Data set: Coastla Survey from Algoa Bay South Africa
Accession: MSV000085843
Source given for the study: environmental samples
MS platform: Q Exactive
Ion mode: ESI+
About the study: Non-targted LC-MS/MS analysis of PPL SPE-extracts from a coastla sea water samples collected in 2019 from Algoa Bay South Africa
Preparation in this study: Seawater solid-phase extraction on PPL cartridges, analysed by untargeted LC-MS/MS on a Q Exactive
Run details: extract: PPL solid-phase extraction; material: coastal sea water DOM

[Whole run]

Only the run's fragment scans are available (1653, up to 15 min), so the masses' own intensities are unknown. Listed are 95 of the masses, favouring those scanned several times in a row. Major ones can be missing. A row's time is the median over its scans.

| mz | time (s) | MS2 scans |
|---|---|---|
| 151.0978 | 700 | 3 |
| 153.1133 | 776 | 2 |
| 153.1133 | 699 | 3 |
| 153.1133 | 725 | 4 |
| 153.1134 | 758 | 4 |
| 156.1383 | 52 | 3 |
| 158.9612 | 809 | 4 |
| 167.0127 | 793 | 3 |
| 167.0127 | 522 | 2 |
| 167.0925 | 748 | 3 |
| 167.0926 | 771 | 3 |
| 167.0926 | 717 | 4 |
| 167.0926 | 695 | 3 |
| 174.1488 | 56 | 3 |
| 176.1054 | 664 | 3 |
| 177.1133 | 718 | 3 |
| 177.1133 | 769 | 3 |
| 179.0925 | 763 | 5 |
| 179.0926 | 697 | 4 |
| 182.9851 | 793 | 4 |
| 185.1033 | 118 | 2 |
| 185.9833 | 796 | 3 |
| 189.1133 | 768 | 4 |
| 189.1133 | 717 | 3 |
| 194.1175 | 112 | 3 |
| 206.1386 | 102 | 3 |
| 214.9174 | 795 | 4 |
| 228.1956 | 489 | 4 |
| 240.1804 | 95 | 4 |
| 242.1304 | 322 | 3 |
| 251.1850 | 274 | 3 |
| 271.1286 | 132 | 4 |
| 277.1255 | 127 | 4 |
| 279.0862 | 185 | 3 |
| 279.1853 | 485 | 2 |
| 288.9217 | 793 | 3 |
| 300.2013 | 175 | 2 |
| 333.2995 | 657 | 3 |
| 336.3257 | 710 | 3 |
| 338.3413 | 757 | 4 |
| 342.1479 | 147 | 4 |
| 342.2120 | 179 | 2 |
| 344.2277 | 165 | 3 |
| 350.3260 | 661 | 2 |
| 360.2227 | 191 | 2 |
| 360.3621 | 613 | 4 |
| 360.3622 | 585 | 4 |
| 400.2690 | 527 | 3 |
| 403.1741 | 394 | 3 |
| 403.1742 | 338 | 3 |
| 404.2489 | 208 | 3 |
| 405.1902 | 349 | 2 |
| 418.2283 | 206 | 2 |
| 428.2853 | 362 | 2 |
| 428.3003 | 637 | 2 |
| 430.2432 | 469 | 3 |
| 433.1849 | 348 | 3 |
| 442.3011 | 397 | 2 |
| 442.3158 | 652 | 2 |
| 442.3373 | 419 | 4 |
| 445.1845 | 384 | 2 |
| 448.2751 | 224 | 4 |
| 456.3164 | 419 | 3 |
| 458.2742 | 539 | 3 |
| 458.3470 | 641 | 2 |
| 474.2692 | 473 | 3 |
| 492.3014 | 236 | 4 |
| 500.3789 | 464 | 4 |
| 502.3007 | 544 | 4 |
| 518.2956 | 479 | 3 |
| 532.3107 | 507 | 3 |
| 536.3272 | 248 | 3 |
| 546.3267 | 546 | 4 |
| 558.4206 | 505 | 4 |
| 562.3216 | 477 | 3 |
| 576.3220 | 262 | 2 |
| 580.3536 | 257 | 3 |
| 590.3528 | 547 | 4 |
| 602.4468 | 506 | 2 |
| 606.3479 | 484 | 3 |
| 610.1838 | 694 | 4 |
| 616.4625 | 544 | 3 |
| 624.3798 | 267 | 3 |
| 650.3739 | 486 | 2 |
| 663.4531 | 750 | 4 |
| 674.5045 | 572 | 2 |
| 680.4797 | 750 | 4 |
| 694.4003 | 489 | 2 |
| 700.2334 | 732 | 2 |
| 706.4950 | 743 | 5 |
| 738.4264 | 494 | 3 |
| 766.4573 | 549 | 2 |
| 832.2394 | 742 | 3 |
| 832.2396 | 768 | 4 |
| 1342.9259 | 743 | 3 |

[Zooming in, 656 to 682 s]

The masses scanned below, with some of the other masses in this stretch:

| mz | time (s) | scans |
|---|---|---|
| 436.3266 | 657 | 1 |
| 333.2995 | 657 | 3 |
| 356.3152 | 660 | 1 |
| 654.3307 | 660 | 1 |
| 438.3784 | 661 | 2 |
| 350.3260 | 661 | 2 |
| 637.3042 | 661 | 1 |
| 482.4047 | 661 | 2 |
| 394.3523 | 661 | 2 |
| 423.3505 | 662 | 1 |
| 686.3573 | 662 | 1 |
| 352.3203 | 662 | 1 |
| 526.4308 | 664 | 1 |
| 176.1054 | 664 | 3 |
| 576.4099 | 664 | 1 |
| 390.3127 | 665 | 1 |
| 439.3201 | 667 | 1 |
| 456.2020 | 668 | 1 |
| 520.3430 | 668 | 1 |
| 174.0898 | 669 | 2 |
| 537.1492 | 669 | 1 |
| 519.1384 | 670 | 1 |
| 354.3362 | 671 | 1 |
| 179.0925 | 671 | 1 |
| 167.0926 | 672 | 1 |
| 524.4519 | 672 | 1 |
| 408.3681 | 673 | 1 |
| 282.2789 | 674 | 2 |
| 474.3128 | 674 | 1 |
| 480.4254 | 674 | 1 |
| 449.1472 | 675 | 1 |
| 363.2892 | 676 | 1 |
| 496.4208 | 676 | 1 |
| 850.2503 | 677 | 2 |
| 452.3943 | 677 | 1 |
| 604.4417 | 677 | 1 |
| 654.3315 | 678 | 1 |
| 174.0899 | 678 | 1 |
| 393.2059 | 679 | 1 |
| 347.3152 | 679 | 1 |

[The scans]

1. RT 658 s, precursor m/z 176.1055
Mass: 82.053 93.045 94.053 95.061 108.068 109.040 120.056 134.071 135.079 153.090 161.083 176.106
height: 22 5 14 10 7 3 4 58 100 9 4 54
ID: Fragments with one fitting formula: 134.071 C7H8N3+.

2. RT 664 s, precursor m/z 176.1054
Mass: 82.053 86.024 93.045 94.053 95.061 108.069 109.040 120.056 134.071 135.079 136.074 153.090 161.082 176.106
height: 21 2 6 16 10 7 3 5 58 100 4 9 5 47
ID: Fragments with one fitting formula: 134.071 C7H8N3+.

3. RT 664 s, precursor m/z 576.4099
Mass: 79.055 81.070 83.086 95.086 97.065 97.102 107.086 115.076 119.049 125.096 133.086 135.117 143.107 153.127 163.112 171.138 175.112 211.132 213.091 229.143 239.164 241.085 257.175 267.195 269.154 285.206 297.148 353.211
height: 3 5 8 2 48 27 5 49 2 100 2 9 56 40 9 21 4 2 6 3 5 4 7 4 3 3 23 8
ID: Tentative composition C30H58NO9+. Estimated probability 0.63.
Peak formulas, by exact mass: 81.070 C6H9+; 83.086 C6H11+; 97.065 C6H9O+; 97.102 C7H13+; 107.086 C8H11+; 115.076 C6H11O2+; 125.096 C8H13O+; 135.117 C10H15+; 143.107 C8H15O2+; 153.127 C10H17O+; 163.112 C11H15O+; 171.138 C10H19O2+; 213.091 C14H13O2+; 239.164 C14H23O3+; 257.175 C14H25O4+; 297.148 C19H21O3+

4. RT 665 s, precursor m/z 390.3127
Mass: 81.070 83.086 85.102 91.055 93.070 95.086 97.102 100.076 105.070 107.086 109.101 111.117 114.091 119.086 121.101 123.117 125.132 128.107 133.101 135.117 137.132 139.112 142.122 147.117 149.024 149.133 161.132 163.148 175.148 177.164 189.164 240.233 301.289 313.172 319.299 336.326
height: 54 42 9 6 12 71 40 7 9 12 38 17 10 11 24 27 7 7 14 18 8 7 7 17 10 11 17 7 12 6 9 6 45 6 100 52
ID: Fragments with one fitting formula: 163.148 C12H19+, 149.133 C11H17+, 147.117 C11H15+, 142.122 C8H16NO+, 139.112 C9H15O+, 137.132 C10H17+, 135.117 C10H15+, 133.101 C10H13+, 128.107 C7H14NO+, 125.132 C9H17+, 123.117 C9H15+, 121.101 C9H13+, 119.086 C9H11+, 114.091 C6H12NO+, 111.117 C8H15+, 109.101 C8H13+, 107.086 C8H11+, 105.070 C8H9+, 100.076 C5H10NO+, 97.102 C7H13+, 95.086 C7H11+, 93.070 C7H9+, 91.055 C7H7+, 85.102 C6H13+, 83.086 C6H11+, 81.070 C6H9+.

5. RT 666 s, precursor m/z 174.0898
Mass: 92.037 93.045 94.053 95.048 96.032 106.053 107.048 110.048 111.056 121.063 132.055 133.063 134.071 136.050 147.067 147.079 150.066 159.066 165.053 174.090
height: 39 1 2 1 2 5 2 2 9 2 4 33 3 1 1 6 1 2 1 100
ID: Mass differences fit HCN to 147.079. Fragments with one fitting formula: 134.071 C7H8N3+, 132.055 C7H6N3+.

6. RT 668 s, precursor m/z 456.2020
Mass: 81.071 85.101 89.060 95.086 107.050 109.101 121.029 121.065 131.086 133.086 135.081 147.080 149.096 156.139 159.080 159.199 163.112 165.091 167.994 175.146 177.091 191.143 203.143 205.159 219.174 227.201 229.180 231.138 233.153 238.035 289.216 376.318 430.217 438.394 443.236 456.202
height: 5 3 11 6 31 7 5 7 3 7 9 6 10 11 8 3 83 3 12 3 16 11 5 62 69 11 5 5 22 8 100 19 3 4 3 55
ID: Ion C26H34NO2S2+, likely [M+H]+ of C26H33NO2S2; structure open. Estimated probability 0.73.
Peak formulas, by exact mass: 81.071 C6H9+; 95.086 C7H11+; 107.050 C7H7O+; 109.101 C8H13+; 121.029 C7H5O2+; 121.065 C8H9O+; 135.081 C9H11O+; 147.080 C10H11O+; 149.096 C10H13O+; 156.139 C9H18NO+; 159.080 C11H11O+; 163.112 C11H15O+; 167.994 C7H6NS2+; 177.091 C11H13O2+; 191.143 C13H19O+; 203.143 C14H19O+; 205.159 C14H21O+; 219.174 C15H23O+; 227.201 C14H27O2+; 231.138 C15H19O2+; 233.153 C15H21O2+; 238.035 C11H12NOS2+; 456.202 precursor

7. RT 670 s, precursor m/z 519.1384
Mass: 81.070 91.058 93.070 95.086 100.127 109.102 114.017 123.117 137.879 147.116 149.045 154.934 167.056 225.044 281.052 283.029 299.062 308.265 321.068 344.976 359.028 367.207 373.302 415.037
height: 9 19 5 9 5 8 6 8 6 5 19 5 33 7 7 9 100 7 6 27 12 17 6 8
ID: Reads as siloxane background ion. Estimated probability 0.95.

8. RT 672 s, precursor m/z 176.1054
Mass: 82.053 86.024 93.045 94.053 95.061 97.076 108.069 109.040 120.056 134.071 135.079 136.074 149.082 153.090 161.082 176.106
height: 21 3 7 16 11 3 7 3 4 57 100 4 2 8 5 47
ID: Fragments with one fitting formula: 161.082 C8H9N4+, 134.071 C7H8N3+.

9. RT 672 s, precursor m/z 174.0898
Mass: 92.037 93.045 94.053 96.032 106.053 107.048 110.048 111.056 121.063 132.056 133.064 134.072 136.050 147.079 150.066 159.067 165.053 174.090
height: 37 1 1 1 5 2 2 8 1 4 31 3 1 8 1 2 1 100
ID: Mass differences fit HCN to 147.079. Fragments with one fitting formula: 134.072 C7H8N3+, 132.056 C7H6N3+.

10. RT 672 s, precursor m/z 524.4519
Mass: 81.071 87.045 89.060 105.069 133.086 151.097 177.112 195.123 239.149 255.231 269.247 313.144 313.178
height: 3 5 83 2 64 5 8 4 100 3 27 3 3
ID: Ion C28H62NO7+, likely [M+NH4]+ of C28H58O7; structure open. Estimated probability 0.77.
Candidates for C28H58O7 [M+NH4]+, with the chance of each: CCCCCCCCCCCCCCCCOCCOCCOCCOCCOCCOCCO: 24%; CCCCCCCCCCCCCCCCC(O)COCCOCCOCCOCCOCCO (in silico): 3%; not listed: 73%
Peak formulas, by exact mass: 87.045 C4H7O2+; 151.097 C6H15O4+; 195.123 C8H19O5+; 239.149 C10H23O6+; 269.247 C17H33O2+

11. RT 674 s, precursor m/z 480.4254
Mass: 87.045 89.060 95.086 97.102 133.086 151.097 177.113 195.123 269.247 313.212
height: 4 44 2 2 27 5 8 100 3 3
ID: Tentative composition C26H58NO6+. Estimated probability 0.50.
Candidates for C26H54O6 [M+NH4]+, with the chance of each: 2-[2-[2-[2-(2-hexadecoxyethoxy)ethoxy]ethoxy]ethoxy]ethanol, CCCCCCCCCCCCCCCCOCCOCCOCCOCCOCCO: 10%; not listed: 90%
Peak formulas, by exact mass: 151.097 C6H15O4+; 195.123 C8H19O5+

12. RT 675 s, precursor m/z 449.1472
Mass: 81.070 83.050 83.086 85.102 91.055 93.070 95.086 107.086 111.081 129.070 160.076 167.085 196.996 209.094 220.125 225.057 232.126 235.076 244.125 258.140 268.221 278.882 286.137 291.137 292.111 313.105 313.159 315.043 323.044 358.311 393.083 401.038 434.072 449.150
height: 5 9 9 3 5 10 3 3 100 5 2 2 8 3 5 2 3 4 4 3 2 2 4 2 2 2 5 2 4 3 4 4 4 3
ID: Fragments with one fitting formula: 111.081 C7H11O+, 93.070 C7H9+. Ranked ion formulas (unconfirmed): C21H26N2O7P+, score 0.40.

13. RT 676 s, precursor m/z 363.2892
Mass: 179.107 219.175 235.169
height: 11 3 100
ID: Ion C23H39O3+, likely [M+H]+ of C23H38O3; structure open. Estimated probability 0.72.
Candidates for C23H38O3 [M+H]+, with the chance of each: 2,6-ditert-butyl-4-(5-pentyl-1,3-dioxan-2-yl)phenol, CCCCCC1COC(c2cc(C(C)(C)C)c(O)c(C(C)(C)C)c2)OC1: 20%; not listed: 80%
Peak formulas, by exact mass: 179.107 C11H15O2+; 235.169 C15H23O2+

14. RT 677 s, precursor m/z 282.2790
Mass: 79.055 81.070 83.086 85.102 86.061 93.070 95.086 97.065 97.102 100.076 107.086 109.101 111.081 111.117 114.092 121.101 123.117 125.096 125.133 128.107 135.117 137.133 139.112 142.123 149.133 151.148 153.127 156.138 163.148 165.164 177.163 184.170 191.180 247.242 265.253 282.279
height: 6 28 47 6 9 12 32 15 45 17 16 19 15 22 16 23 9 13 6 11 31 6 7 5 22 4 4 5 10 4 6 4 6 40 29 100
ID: A weak lead: FA 18:1 amide, C18H35NO, [M+H]+. Estimated probability 0.52.
Peak formulas, by exact mass: 79.055 C6H7+; 81.070 C6H9+; 83.086 C6H11+; 85.102 C6H13+; 86.061 C4H8NO+; 93.070 C7H9+; 95.086 C7H11+; 97.065 C6H9O+; 97.102 C7H13+; 100.076 C5H10NO+; 107.086 C8H11+; 109.101 C8H13+; 111.081 C7H11O+; 111.117 C8H15+; 114.092 C6H12NO+; 121.101 C9H13+; 123.117 C9H15+; 125.096 C8H13O+; 125.133 C9H17+; 128.107 C7H14NO+; 135.117 C10H15+; 137.133 C10H17+; 139.112 C9H15O+; 142.123 C8H16NO+; 149.133 C11H17+; 151.148 C11H19+; 153.127 C10H17O+; 156.138 C9H18NO+; 165.164 C12H21+; 184.170 C11H22NO+; 247.242 C18H31+; 265.253 C18H33O+; 282.279 precursor

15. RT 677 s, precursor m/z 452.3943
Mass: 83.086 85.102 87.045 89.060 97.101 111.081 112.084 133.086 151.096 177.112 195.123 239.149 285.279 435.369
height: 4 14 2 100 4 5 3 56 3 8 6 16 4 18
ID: Likely CCCCCCCCCCCCCCOCCOCCOCCOCCOCCO or a close isomer (C24H50O6, [M+NH4]+). Estimated probability 0.73. Class: Organooxygen compounds.
Peak formulas, by exact mass: 85.102 C6H13+; 97.101 C7H13+; 111.081 C7H11O+; 195.123 C8H19O5+; 239.149 C10H23O6+; 435.369 C24H51O6+

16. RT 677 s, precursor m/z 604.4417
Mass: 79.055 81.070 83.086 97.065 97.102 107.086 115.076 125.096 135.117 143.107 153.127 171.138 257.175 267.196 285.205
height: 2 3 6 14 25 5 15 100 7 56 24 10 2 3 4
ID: Tentative composition C32H62NO9+. Estimated probability 0.58.
Peak formulas, by exact mass: 83.086 C6H11+; 97.065 C6H9O+; 97.102 C7H13+; 107.086 C8H11+; 115.076 C6H11O2+; 125.096 C8H13O+; 135.117 C10H15+; 143.107 C8H15O2+; 153.127 C10H17O+; 171.138 C10H19O2+

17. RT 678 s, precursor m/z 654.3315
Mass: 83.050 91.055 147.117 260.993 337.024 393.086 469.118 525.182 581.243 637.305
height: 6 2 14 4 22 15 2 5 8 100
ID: [M+NH4]+ of C33H50O8P2; best candidate, uncertain: CC(C)(C)c1ccc(OP2(=O)OCC3(CO2)COP(=O)(Oc2ccc(C(C)(C)C)cc2C(C)(C)C)OC3)c(C(C)(C)C)c1. Estimated probability 0.61.
Candidates for C33H50O8P2 [M+NH4]+, with the chance of each: CC(C)(C)c1ccc(OP2(=O)OCC3(CO2)COP(=O)(Oc2ccc(C(C)(C)C)cc2C(C)(C)C)OC3)c(C(C)(C)C)c1: 61%; not listed: 39%
Peak formulas, by exact mass: 83.050 C5H7O+; 147.117 C11H15+; 260.993 C5H11O8P2+; 337.024 C11H15O8P2+; 525.182 C25H35O8P2+; 581.243 C29H43O8P2+; 637.305 C33H51O8P2+

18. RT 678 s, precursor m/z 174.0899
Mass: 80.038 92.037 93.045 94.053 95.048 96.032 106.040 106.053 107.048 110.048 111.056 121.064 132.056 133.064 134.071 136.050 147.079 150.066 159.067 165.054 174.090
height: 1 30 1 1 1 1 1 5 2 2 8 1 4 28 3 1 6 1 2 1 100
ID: Mass differences fit HCN to 147.079. Fragments with one fitting formula: 159.067 C8H7N4+, 134.071 C7H8N3+, 132.056 C7H6N3+.

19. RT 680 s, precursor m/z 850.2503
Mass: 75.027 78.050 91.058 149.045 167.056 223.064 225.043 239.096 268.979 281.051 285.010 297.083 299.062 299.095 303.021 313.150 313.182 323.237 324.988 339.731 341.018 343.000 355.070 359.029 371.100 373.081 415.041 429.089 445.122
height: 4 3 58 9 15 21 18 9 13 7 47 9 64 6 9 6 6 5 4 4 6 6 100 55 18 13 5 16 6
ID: Reads as siloxane background ion. Estimated probability 0.95.

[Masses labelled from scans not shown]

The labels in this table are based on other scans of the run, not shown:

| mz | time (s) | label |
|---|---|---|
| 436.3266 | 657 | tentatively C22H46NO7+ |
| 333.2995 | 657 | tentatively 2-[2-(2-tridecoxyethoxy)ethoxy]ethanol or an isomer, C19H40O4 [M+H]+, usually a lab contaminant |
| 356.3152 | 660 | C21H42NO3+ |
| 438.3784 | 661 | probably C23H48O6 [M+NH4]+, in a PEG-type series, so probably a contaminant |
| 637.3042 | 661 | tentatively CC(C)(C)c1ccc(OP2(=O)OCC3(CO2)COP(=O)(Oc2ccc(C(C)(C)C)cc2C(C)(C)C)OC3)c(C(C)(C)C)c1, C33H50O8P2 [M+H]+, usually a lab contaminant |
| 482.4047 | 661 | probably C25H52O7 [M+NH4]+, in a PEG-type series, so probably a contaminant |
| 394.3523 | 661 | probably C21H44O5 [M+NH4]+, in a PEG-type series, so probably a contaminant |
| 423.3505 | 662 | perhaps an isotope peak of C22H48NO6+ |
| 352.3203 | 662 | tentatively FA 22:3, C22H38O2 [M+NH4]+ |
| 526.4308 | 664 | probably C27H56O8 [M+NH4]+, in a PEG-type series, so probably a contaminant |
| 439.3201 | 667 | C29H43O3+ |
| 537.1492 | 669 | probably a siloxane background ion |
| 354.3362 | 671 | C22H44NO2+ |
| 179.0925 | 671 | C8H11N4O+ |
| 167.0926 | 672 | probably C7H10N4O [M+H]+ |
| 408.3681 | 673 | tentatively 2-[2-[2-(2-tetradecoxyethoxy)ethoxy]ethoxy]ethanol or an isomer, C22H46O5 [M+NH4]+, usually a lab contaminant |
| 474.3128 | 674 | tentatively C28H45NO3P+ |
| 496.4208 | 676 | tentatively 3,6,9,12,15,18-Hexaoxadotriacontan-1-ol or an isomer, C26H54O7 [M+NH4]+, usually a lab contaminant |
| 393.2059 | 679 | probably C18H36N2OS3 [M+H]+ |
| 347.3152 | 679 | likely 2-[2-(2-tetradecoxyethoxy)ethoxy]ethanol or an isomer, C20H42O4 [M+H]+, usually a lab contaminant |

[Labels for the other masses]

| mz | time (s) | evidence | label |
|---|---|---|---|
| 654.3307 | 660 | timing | probably [M+NH4]+ of the molecule that gives 637.3042 (C33H50O8P2), usually a lab contaminant |
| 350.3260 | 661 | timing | probably [M+NH4]+ of the molecule that gives 333.2995 (tentatively 2-[2-(2-tridecoxyethoxy)ethoxy]ethanol or an isomer), usually a lab contaminant |
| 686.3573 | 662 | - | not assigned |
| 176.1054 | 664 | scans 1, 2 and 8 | not assigned |
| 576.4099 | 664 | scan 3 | tentatively C30H58NO9+ |
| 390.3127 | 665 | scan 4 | not assigned |
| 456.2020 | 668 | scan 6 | probably C26H33NO2S2 [M+H]+ |
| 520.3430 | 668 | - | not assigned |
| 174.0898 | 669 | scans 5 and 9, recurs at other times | not assigned (perhaps background, or a peak's tail) |
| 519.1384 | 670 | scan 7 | probably a siloxane background ion |
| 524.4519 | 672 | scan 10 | probably C28H58O7 [M+NH4]+ |
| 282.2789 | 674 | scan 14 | tentatively FA 18:1 amide, C18H35NO [M+H]+, usually a lab contaminant |
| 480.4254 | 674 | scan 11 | tentatively C26H58NO6+ |
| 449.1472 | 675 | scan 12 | not assigned |
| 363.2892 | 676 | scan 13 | probably C23H38O3 [M+H]+ |
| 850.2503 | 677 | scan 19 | probably a siloxane background ion |
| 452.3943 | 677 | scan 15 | likely CCCCCCCCCCCCCCOCCOCCOCCOCCOCCO or an isomer, C24H50O6 [M+NH4]+, usually a lab contaminant |
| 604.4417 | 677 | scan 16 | tentatively C32H62NO9+, in a PEG-type series, so probably a contaminant |
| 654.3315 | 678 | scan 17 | tentatively CC(C)(C)c1ccc(OP2(=O)OCC3(CO2)COP(=O)(Oc2ccc(C(C)(C)C)cc2C(C)(C)C)OC3)c(C(C)(C)C)c1, C33H50O8P2 [M+NH4]+, usually a lab contaminant |
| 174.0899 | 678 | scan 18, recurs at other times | not assigned (perhaps background, or a peak's tail) |

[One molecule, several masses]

- At 657 s, 2 masses probably come from one molecule, tentatively 2-[2-(2-tridecoxyethoxy)ethoxy]ethanol or an isomer (C19H40O4), usually a lab contaminant: 333.2995 [M+H]+ and 350.3260 [M+NH4]+.
- At 661 s, 2 masses probably come from one molecule, tentatively CC(C)(C)c1ccc(OP2(=O)OCC3(CO2)COP(=O)(Oc2ccc(C(C)(C)C)cc2C(C)(C)C)OC3)c(C(C)(C)C)c1 (C33H50O8P2), usually a lab contaminant: 637.3042 [M+H]+ and 654.3307 [M+NH4]+.